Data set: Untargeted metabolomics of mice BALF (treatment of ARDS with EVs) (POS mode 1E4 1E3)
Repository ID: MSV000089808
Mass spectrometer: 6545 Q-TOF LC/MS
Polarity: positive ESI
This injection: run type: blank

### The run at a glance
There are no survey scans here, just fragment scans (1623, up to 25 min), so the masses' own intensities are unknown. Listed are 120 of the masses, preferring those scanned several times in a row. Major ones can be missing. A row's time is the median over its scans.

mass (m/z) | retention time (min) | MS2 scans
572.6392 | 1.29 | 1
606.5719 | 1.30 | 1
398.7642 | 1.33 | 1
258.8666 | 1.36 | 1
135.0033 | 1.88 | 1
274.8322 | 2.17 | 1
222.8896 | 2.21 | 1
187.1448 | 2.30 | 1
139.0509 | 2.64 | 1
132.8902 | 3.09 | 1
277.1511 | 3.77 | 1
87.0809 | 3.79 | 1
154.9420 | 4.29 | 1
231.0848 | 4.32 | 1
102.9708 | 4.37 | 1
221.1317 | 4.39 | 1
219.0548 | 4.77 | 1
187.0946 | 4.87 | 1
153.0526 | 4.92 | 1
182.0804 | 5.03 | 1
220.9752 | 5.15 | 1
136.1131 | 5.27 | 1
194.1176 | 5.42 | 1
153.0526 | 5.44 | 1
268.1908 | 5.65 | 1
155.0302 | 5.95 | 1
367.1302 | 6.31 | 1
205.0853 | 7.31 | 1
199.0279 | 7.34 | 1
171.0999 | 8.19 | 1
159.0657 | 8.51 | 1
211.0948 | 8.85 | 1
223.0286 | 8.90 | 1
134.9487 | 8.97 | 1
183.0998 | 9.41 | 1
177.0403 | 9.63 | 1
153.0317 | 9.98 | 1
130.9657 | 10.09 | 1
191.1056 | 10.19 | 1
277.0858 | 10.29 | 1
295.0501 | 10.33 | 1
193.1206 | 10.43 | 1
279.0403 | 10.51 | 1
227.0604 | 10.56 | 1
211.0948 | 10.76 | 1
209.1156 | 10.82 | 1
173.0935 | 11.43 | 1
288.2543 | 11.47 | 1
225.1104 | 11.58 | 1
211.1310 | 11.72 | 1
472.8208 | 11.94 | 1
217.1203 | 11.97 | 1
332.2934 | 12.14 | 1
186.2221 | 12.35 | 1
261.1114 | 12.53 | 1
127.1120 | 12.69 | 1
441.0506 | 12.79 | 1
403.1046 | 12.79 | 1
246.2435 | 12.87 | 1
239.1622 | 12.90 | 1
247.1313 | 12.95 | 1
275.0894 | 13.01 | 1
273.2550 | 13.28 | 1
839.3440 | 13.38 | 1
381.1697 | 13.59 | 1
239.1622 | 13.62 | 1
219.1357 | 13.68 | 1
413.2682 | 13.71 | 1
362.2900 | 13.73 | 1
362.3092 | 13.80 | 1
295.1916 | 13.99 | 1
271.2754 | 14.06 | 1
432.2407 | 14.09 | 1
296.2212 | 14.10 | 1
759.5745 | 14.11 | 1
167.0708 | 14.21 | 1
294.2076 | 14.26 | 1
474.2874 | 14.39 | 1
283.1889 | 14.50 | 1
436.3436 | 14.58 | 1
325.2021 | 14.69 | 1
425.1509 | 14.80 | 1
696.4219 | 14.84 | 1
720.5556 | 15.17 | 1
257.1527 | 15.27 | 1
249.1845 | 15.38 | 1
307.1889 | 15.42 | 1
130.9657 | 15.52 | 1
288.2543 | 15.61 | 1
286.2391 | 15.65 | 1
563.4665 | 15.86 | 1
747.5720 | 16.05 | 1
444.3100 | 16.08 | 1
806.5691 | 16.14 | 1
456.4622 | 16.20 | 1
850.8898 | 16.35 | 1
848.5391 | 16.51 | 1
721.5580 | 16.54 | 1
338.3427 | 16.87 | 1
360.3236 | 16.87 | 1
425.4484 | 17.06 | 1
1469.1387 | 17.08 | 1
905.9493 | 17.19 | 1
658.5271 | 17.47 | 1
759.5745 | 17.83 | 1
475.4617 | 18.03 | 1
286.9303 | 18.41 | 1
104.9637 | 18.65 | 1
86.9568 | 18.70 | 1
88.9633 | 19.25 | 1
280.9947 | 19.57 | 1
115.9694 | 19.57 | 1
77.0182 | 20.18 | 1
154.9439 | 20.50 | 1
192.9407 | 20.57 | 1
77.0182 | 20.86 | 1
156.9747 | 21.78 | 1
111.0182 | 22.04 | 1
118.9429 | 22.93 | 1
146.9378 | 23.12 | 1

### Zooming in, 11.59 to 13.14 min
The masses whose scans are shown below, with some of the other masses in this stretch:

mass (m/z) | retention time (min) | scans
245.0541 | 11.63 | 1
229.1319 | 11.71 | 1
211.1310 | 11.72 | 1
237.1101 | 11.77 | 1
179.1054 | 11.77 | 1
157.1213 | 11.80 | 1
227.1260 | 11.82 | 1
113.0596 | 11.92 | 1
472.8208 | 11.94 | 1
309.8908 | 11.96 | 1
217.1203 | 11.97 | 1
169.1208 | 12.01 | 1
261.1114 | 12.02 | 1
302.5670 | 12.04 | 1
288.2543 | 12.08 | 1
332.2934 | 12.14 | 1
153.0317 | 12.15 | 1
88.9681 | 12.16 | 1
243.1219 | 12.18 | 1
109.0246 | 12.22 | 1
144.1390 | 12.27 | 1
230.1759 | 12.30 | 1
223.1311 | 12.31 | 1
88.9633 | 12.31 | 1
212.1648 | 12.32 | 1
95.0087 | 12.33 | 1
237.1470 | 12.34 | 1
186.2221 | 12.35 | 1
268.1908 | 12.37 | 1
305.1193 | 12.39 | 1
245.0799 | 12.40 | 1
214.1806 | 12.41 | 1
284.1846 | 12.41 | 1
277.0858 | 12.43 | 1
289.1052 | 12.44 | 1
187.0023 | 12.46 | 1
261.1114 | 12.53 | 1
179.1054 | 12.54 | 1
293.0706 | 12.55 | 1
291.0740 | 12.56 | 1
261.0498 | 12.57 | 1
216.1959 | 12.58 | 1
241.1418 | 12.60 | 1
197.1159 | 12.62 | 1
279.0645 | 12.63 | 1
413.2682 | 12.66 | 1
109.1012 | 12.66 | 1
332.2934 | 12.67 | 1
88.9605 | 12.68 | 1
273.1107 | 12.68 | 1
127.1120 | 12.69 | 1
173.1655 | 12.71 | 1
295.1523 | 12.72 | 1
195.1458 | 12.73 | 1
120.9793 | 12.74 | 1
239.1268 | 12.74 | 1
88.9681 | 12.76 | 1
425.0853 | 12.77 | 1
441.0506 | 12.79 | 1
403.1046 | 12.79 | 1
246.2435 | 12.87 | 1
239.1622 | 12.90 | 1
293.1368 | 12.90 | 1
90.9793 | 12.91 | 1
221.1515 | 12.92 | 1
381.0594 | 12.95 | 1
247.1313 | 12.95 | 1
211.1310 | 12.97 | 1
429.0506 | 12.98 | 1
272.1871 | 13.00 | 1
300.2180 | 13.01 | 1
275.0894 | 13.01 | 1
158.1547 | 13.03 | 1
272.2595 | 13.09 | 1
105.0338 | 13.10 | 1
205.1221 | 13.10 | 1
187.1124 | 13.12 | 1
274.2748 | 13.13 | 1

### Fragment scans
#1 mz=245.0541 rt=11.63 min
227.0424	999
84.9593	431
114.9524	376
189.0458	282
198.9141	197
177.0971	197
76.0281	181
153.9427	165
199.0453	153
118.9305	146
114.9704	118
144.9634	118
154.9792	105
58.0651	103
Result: Neutral losses: H2O to 227.0424. No confident formula. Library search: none.

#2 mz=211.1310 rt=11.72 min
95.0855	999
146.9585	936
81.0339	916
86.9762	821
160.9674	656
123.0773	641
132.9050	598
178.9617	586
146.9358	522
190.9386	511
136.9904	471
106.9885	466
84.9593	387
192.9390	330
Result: Best ion formula, uncertain: C10H20NaO3+. This ion alone may not settle the call. Some main peaks are unassigned, so the spectrum may be mixed.

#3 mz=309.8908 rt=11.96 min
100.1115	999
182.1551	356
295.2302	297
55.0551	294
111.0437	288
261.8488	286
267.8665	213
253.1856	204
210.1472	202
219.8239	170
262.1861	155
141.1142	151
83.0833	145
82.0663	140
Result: No confident formula. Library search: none.

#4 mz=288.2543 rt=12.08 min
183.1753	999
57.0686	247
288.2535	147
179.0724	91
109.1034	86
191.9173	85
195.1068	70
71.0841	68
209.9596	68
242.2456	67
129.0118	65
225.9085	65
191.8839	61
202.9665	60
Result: Composition C16H34NO3+; not identified further. Confidence 0.92.
Peak assignments: m/z 288.2535 C16H34NO3+ precursor; m/z 242.2456 C15H32NO+ (loss of CH2O2); m/z 183.1753 C12H23O+; m/z 71.0841 C5H11+; m/z 57.0686 C4H9+

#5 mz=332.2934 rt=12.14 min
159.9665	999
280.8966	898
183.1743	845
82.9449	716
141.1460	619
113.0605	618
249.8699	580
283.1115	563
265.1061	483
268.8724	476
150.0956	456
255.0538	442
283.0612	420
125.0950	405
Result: No confident formula. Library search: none.

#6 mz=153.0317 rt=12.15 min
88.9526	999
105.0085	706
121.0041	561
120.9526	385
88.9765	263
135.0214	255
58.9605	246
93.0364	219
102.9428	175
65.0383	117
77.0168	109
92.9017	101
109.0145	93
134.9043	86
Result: Best ion formula, uncertain: C4H10O4P+. Some main peaks are unassigned, so the spectrum may be mixed.

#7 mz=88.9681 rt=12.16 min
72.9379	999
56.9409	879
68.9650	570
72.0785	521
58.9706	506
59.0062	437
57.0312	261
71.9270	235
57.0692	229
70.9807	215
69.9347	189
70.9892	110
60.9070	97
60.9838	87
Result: Neutral losses: CH4O to 56.9409. No confident formula. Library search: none.

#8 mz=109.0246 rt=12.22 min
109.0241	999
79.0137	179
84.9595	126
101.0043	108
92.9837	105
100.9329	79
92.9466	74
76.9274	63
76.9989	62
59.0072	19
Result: Neutral losses: CH2O to 79.0137, CH4O to 76.9989. No confident formula. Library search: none.

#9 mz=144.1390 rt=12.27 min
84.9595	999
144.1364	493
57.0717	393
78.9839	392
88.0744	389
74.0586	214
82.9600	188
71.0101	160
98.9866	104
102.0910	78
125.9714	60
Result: C8H18NO+; most likely C8H17NO as [M+H]+. No structure assigned. Some main peaks are unassigned, so the spectrum may be mixed.

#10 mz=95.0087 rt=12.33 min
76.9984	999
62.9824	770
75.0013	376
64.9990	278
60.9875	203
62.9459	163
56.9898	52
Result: Neutral losses: H2O to 76.9984, HF to 75.0013, CH2O to 64.9990, CH4O to 62.9824. No confident formula. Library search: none.

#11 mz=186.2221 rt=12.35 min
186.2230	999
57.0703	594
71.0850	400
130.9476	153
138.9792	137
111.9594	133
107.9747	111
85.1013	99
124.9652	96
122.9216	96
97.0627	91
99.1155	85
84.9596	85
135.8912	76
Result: Composition C12H28N+; not identified further. Confidence 0.99.
Peak assignments: m/z 186.2230 C12H28N+ precursor; m/z 99.1155 C7H15+ (loss of C5H13N); m/z 85.1013 C6H13+; m/z 71.0850 C5H11+; m/z 57.0703 C4H9+

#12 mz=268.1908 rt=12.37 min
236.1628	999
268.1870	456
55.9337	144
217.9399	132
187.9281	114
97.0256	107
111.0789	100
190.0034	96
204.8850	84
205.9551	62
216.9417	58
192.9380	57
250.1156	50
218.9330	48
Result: Neutral losses: CH4O to 236.1628. Ranked ion formulas (unconfirmed): C15H26NO3+, score 0.11. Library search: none.

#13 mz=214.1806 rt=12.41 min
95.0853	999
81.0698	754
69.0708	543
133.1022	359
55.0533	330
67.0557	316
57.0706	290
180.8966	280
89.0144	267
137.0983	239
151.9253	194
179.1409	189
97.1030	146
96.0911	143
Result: Composition C12H24NO2+; not identified further. Confidence 0.99.
Peak assignments: m/z 133.1022 C10H13+; m/z 95.0853 C7H11+; m/z 81.0698 C6H9+; m/z 69.0708 C5H9+; m/z 67.0557 C5H7+; m/z 57.0706 C4H9+; m/z 55.0533 C4H7+

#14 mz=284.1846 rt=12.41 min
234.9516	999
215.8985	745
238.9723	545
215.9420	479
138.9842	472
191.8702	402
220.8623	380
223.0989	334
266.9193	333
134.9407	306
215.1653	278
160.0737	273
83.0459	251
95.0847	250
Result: No confident formula. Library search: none.

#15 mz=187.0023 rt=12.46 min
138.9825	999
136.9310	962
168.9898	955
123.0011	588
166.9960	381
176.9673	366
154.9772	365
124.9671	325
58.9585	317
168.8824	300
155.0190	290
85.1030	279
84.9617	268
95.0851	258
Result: Neutral losses: HF to 166.9960. No confident formula. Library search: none.

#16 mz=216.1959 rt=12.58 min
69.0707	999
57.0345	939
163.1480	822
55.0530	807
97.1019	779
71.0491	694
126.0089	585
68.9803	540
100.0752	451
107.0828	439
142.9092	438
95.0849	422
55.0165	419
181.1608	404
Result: Composition C12H26NO2+; not identified further. Confidence 0.96.
Peak assignments: m/z 163.1480 C12H19+ (loss of 2 H2O + NH3); m/z 100.0752 C5H10NO+; m/z 97.1019 C7H13+; m/z 95.0849 C7H11+; m/z 71.0491 C4H7O+; m/z 69.0707 C5H9+; m/z 57.0345 C3H5O+; m/z 55.0530 C4H7+; m/z 55.0165 C3H3O+

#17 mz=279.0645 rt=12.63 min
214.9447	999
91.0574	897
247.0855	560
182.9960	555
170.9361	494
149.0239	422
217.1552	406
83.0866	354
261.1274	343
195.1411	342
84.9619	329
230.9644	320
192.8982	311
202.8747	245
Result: No confident formula. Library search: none.

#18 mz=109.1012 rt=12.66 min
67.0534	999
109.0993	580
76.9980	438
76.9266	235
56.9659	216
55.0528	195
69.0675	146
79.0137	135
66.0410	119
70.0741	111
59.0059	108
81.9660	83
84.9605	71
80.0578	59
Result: Neutral losses: C3H6 to 67.0534. No confident formula. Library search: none.

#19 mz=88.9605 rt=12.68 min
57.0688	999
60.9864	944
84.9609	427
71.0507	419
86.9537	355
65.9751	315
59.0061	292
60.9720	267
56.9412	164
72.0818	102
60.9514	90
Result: Reads as inorganic or metal-containing ion. Confidence 0.80.

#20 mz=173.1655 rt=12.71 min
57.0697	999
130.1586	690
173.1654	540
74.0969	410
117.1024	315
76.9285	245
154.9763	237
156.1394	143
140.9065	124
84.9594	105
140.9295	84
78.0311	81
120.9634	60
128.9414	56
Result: C9H21N2O+; most likely C9H20N2O as [M+H]+. No structure assigned. Confidence 0.95.
Peak assignments: m/z 173.1654 C9H21N2O+ precursor; m/z 156.1394 C9H18NO+ (loss of NH3); m/z 130.1586 C8H20N+ (loss of HNCO); m/z 117.1024 C5H13N2O+ (loss of C4H8); m/z 74.0969 C4H12N+ (loss of C5H9NO); m/z 57.0697 C4H9+
Possible structures for C9H20N2O [M+H]+ (probability): 1,1-dibutylurea, CCCCN(CCCC)C(N)=O: 0.26; not listed: 0.74

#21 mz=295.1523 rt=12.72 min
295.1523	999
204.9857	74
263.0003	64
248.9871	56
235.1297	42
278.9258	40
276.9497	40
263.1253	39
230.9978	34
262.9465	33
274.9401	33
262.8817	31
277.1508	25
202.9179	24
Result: Neutral losses: CH4O to 263.1253, C2H4O2 to 235.1297. No confident formula. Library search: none.

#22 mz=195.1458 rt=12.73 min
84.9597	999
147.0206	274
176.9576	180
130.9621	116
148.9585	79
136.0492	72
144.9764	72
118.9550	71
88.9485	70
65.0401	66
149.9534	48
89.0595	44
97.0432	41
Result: Best ion formula, uncertain: C9H20N2NaO+. This ion alone may not settle the call. Some main peaks are unassigned, so the spectrum may be mixed.

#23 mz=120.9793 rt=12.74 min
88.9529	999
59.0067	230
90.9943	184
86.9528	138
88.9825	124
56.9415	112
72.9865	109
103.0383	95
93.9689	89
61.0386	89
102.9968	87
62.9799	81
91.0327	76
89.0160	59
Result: Neutral losses: CH4O to 88.9529. No confident formula. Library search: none.

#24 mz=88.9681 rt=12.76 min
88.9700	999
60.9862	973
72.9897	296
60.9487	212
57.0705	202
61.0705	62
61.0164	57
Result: Reads as inorganic or metal-containing ion. Confidence 0.80.

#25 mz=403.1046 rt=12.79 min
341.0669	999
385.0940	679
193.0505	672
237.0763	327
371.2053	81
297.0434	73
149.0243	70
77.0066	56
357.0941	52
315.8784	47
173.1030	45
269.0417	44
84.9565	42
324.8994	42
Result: Tentatively O=C(O)c1ccc(C(=O)OCCOC(=O)c2ccc(C(=O)OCCO)cc2)cc1 (C20H18O9, [M+H]+). Confidence 0.51. Class: Benzene and substituted derivatives.
Peak assignments: m/z 385.0940 C20H17O8+ (loss of H2O); m/z 357.0941 C19H17O7+ (loss of CH2O2); m/z 341.0669 C18H13O7+ (loss of C2H6O2); m/z 237.0763 C12H13O5+; m/z 193.0505 C10H9O4+; m/z 149.0243 C8H5O3+
Possible structures for C20H18O9 [M+H]+ (probability): O=C(O)c1ccc(C(=O)OCCOC(=O)c2ccc(C(=O)OCCO)cc2)cc1: 0.51; O=C(O)c1ccc(C(=O)OCCOCCOC(=O)c2ccc(C(=O)O)cc2)cc1: 0.03; not listed: 0.46

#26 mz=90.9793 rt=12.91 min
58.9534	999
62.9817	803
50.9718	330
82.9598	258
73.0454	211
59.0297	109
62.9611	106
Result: Reads as inorganic or metal-containing ion. Confidence 0.80.

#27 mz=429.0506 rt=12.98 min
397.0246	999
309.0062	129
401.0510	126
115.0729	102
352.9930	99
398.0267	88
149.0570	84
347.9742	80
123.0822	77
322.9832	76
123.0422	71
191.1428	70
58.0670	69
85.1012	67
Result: Neutral losses: CH4O to 397.0246. No confident formula. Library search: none.

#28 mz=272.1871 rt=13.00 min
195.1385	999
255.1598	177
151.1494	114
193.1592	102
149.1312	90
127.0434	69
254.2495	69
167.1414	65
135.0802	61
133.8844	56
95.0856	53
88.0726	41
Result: C14H26NO4+; most likely C14H22O4 as [M+NH4]+. No structure assigned. Confidence 0.95.
Peak assignments: m/z 255.1598 C14H23O4+ (loss of NH3); m/z 195.1385 C12H19O2+ (loss of C2H7NO2); m/z 193.1592 C13H21O+ (loss of CH5NO3); m/z 167.1414 C11H19O+; m/z 151.1494 C11H19+; m/z 149.1312 C11H17+; m/z 135.0802 C9H11O+; m/z 95.0856 C7H11+
Possible structures for C14H22O4 [M+NH4]+ (probability): CCC1(C(C)C)OC(=O)C(=C(C)OC(C)=O)C1C: 0.16; CC(C)(C)CC(C)(C)C1=CC(=O)OC1CC(=O)O: 0.06; CCC1(CC)OC(=O)C(=C(C)OC(C)=O)C1(C)C: 0.05; not listed: 0.73

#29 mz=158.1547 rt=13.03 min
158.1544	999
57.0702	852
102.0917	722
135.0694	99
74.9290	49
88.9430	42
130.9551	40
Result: C9H20NO+; most likely C9H19NO as [M+H]+. No structure assigned. Confidence 0.96.
Peak assignments: m/z 158.1544 C9H20NO+ precursor; m/z 102.0917 C5H12NO+ (loss of C4H8); m/z 57.0702 C4H9+
Possible structures for C9H19NO [M+H]+ (probability): N,N-dibutylformamide, CCCCN(C=O)CCCC: 0.36; not listed: 0.64

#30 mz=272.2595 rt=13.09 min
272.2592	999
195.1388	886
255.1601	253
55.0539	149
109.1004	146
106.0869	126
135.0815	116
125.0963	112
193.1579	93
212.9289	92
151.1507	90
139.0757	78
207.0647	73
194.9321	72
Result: Best ion formula, uncertain: C16H34NO2+.

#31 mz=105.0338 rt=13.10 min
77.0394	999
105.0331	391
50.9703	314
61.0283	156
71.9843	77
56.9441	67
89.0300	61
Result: Best ion formula, uncertain: C7H5O+. Confidence 0.68.
Peak assignments: m/z 105.0331 C7H5O+ precursor; m/z 77.0394 C6H5+ (loss of CO)

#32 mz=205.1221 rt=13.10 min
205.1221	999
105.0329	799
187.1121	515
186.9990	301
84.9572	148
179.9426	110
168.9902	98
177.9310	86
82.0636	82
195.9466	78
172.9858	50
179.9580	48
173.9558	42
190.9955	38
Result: Best ion formula, uncertain: C13H17O2+. This ion alone may not settle the call. Confidence 0.69.
Peak assignments: m/z 205.1221 C13H17O2+ precursor; m/z 187.1121 C13H15O+ (loss of H2O); m/z 105.0329 C7H5O+

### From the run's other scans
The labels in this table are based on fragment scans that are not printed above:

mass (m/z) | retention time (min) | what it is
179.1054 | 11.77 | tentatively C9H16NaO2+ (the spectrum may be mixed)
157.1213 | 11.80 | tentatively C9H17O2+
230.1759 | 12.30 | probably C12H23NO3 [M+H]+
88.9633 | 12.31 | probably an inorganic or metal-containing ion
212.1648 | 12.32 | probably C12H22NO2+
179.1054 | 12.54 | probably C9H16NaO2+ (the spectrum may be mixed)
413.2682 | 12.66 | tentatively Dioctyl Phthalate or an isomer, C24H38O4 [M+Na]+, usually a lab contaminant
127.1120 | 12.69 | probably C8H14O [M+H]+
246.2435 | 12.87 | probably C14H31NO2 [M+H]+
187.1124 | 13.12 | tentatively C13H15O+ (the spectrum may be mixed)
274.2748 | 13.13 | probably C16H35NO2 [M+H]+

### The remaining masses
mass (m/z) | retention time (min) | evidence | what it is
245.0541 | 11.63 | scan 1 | unknown
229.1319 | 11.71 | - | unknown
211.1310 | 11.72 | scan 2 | tentatively C10H20NaO3+ (the spectrum may be mixed)
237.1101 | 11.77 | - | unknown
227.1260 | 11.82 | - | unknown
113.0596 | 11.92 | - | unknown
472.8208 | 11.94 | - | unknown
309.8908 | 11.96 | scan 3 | unknown
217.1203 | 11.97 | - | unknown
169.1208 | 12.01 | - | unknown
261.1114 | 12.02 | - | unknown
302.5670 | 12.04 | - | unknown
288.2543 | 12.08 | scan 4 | C16H34NO3+
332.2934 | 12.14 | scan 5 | unknown
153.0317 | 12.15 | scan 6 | tentatively C4H10O4P+ (the spectrum may be mixed)
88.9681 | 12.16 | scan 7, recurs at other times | unknown (perhaps background, or a peak's tail)
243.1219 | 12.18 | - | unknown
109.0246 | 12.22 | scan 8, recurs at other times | unknown (perhaps background, or a peak's tail)
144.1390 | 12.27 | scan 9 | probably C8H17NO [M+H]+ (the spectrum may be mixed)
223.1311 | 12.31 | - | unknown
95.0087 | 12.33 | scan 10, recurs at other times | unknown (perhaps background, or a peak's tail)
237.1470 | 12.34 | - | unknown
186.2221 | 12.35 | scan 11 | C12H28N+
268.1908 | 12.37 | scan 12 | unknown
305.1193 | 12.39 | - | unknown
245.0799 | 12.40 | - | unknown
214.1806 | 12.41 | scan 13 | C12H24NO2+
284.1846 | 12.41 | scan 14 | unknown
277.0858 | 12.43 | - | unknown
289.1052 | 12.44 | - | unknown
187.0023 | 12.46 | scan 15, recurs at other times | unknown (perhaps background, or a peak's tail)
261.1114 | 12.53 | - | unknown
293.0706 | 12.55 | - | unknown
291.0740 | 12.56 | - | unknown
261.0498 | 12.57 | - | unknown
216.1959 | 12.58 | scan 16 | C12H26NO2+
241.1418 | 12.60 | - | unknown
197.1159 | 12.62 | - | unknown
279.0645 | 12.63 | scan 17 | unknown
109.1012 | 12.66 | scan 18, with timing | probably [M+H-H2O]+ of the molecule that gives 127.1120 (C8H14O)
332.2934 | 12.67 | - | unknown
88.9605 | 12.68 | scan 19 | probably an inorganic or metal-containing ion
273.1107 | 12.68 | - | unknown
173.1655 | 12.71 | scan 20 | probably C9H20N2O [M+H]+
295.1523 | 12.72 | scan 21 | unknown
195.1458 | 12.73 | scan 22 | tentatively C9H20N2NaO+ (the spectrum may be mixed)
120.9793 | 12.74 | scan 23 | unknown
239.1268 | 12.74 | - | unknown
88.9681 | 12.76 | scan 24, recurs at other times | probably an inorganic or metal-containing ion (perhaps background, or a peak's tail)
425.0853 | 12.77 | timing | probably [M+Na]+ of the molecule that gives 403.1046 (C20H18O9), usually a lab contaminant
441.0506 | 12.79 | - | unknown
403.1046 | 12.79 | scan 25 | tentatively O=C(O)c1ccc(C(=O)OCCOC(=O)c2ccc(C(=O)OCCO)cc2)cc1, C20H18O9 [M+H]+, usually a lab contaminant
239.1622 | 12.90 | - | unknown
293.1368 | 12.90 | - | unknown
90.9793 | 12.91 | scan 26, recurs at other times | probably an inorganic or metal-containing ion (perhaps background, or a peak's tail)
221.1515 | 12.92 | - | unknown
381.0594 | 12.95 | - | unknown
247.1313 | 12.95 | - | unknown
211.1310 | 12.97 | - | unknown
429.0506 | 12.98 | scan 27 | unknown
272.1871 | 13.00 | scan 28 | probably C14H22O4 [M+NH4]+
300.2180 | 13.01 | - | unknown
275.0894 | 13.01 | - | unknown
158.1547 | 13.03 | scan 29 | probably C9H19NO [M+H]+
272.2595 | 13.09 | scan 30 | tentatively C16H34NO2+
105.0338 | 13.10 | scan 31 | tentatively C7H5O+
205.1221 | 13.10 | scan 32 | tentatively C13H17O2+

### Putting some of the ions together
- At 12.69 min, 2 masses probably come from one molecule, C8H14O: 127.1120 [M+H]+ and 109.1012 [M+H-H2O]+.
- At 12.79 min, 2 masses probably come from one molecule, tentatively O=C(O)c1ccc(C(=O)OCCOC(=O)c2ccc(C(=O)OCCO)cc2)cc1 (C20H18O9), usually a lab contaminant: 403.1046 [M+H]+ and 425.0853 [M+Na]+.